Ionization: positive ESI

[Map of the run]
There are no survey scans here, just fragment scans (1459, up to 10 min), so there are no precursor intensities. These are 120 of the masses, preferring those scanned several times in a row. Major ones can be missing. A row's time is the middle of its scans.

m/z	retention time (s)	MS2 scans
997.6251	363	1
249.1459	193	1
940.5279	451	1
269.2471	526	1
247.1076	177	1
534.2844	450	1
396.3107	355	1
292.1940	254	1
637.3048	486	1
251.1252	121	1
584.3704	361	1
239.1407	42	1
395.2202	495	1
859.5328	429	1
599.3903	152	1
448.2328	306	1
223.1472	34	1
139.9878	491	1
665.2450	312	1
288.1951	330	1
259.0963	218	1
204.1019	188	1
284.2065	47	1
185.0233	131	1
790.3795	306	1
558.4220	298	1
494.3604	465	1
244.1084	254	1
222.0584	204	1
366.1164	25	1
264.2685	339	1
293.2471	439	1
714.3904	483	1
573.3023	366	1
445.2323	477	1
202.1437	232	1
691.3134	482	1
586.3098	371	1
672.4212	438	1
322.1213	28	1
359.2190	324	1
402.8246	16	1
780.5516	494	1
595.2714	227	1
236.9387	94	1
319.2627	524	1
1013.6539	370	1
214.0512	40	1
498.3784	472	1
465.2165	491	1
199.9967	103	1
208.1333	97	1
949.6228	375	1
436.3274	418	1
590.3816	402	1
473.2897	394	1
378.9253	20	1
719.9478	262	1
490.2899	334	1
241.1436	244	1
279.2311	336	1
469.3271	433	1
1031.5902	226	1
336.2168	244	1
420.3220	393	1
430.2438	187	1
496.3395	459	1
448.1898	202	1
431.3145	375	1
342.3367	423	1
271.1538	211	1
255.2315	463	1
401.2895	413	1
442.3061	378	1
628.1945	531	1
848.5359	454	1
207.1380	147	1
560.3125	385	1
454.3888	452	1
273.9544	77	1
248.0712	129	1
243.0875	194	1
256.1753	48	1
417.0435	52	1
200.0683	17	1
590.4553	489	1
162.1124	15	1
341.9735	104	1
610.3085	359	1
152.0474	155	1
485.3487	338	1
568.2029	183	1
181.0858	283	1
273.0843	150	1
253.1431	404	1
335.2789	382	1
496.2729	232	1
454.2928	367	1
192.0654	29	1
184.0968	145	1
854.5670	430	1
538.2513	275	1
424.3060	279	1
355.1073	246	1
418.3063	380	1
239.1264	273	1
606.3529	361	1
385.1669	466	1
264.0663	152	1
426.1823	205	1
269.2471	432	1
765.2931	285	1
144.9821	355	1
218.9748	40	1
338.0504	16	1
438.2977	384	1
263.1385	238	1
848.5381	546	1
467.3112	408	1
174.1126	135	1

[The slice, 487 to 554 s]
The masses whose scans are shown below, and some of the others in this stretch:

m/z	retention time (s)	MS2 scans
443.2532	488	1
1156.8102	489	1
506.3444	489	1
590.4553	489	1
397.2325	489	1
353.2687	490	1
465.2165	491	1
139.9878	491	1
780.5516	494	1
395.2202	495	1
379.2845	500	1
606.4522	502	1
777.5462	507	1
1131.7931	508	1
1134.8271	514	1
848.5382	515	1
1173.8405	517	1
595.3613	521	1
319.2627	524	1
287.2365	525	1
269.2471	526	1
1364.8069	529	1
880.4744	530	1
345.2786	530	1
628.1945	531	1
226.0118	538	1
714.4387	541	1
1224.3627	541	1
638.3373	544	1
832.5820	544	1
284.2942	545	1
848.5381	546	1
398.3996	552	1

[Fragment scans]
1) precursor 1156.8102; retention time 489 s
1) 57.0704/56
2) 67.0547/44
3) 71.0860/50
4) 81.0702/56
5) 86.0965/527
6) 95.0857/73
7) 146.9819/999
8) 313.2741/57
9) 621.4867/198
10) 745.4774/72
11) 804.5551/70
By mass alone: 95.0857 C7H11+, 86.0965 C5H12N+, 81.0702 C6H9+, 57.0704 C4H9+. No confident formula. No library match.

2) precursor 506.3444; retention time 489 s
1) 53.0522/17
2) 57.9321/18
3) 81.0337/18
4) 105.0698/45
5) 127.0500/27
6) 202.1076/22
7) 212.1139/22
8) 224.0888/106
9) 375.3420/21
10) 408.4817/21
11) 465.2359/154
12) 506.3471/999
Composition C27H49NNaO6+; not identified further. Another ion of the same compound would help confirm this.

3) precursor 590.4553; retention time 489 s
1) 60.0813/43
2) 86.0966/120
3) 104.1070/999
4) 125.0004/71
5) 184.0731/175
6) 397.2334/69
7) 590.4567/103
Tentatively the lipid LPC O-24:2 (C32H64NO6P, [M+H]+). (p = 0.66).
Annotated peaks:
590.4567: C32H65NO6P+ precursor
184.0731: C5H15NO4P+
125.0004: C2H6O4P+
104.1070: C5H14NO+
86.0966: C5H12N+
60.0813: C3H10N+

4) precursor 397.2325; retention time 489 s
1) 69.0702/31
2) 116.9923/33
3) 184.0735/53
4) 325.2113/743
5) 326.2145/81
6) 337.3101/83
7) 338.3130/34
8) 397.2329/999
Ranked ion formulas (unconfirmed): C20H33N2O6+ 0.16. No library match.

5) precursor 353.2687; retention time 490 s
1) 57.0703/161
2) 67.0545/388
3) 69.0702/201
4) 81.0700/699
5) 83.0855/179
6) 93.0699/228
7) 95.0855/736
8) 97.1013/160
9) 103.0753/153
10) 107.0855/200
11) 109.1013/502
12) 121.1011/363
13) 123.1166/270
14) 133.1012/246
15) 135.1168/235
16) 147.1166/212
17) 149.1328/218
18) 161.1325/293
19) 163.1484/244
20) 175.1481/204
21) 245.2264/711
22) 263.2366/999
Tentatively the lipid FA 18:2 ester of lactic acid (C21H36O4, [M+H]+). (p = 0.66).
Annotated peaks:
263.2366: C18H31O+
245.2264: C18H29+
175.1481: C13H19+
163.1484: C12H19+
161.1325: C12H17+
149.1328: C11H17+
147.1166: C11H15+
135.1168: C10H15+
133.1012: C10H13+
123.1166: C9H15+
121.1011: C9H13+
109.1013: C8H13+
107.0855: C8H11+
103.0753: C5H11O2+
97.1013: C7H13+
95.0855: C7H11+
93.0699: C7H9+
83.0855: C6H11+
81.0700: C6H9+
69.0702: C5H9+
67.0545: C5H7+
57.0703: C4H9+

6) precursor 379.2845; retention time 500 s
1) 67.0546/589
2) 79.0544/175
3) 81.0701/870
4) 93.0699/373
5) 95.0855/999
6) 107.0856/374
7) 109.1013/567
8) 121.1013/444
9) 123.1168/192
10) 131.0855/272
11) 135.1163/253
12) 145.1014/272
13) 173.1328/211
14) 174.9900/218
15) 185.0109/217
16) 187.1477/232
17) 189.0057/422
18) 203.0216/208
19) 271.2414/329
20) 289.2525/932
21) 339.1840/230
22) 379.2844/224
Tentatively the lipid FA 20:3 ester of lactic acid (C23H38O4, [M+H]+). (p = 0.74).
Annotated peaks:
379.2844: C23H39O4+ precursor
289.2525: C20H33O+
271.2414: C20H31+
187.1477: C14H19+
173.1328: C13H17+
145.1014: C11H13+
135.1163: C10H15+
131.0855: C10H11+
123.1168: C9H15+
121.1013: C9H13+
109.1013: C8H13+
107.0856: C8H11+
95.0855: C7H11+
93.0699: C7H9+
81.0701: C6H9+
79.0544: C6H7+
67.0546: C5H7+

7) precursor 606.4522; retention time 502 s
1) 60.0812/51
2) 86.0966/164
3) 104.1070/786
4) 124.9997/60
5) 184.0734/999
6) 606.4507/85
Likely the lipid LPC 24:1 (C32H64NO7P, [M+H]+). (p = 0.76).
Annotated peaks:
606.4507: C32H65NO7P+ precursor
184.0734: C5H15NO4P+
124.9997: C2H6O4P+
104.1070: C5H14NO+
86.0966: C5H12N+
60.0812: C3H10N+

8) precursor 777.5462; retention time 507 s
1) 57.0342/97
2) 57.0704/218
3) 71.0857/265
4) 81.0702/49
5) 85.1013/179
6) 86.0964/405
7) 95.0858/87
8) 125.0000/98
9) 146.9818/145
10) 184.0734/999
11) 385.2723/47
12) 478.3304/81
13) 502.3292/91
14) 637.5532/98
By mass alone: 95.0858 C7H11+, 86.0964 C5H12N+, 85.1013 C6H13+, 71.0857 C5H11+, 57.0704 C4H9+. No confident formula. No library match.

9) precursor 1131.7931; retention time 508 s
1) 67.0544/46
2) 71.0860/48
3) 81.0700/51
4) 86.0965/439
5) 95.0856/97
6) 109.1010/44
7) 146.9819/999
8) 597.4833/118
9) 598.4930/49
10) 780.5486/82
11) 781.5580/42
By mass alone: 95.0856 C7H11+, 86.0965 C5H12N+, 81.0700 C6H9+. No confident formula. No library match.

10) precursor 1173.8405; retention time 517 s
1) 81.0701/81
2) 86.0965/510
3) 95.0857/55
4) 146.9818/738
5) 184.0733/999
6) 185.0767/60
By mass alone: 95.0857 C7H11+, 86.0965 C5H12N+, 81.0701 C6H9+. No confident formula. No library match.

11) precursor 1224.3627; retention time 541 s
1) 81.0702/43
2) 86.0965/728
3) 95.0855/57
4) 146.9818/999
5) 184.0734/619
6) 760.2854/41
By mass alone: 95.0855 C7H11+, 86.0965 C5H12N+. No confident formula. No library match.

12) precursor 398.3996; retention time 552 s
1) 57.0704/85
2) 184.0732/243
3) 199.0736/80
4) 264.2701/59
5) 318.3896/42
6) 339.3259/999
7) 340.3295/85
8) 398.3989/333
Neutral losses: C3H9N to 339.3259. Ranked ion formulas (unconfirmed): C25H52NO2+ 0.63. The first would be C25H51NO2 as [M+H]+. If C25H52NO2+: peaks explained: 339.3259 C22H43O2+, 57.0704 C4H9+. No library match.

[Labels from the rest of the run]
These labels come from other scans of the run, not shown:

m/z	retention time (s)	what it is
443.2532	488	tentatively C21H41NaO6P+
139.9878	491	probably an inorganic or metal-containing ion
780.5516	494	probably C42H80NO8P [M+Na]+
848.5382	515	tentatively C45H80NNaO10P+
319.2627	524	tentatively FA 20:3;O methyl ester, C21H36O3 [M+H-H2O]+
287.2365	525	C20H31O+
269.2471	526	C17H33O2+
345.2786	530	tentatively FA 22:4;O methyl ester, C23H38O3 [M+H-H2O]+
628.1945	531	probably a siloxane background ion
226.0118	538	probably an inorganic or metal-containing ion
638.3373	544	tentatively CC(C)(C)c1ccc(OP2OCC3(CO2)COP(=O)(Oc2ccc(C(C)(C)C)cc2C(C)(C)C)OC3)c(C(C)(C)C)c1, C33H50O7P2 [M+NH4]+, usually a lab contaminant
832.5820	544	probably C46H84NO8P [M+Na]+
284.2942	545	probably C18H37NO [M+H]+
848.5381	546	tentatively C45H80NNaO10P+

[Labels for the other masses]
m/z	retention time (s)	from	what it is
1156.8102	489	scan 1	no label
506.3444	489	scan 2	probably C27H49NNaO6+
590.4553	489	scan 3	tentatively LPC O-24:2, C32H64NO6P [M+H]+
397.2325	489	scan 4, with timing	probably [M+2Na-H]+ of the molecule that gives 353.2687 (tentatively FA 18:2 ester of lactic acid)
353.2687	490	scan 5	tentatively FA 18:2 ester of lactic acid, C21H36O4 [M+H]+
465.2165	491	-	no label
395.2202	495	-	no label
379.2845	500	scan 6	tentatively FA 20:3 ester of lactic acid, C23H38O4 [M+H]+
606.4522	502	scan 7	likely LPC 24:1, C32H64NO7P [M+H]+
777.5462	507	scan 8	no label
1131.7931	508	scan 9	no label
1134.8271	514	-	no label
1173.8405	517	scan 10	no label
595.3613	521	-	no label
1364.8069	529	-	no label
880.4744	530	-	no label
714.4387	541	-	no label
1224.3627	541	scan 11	no label
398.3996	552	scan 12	no label

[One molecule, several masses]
- At 490 s, 2 masses probably come from one molecule, tentatively FA 18:2 ester of lactic acid (C21H36O4): 353.2687 [M+H]+ and 397.2325 [M+2Na-H]+.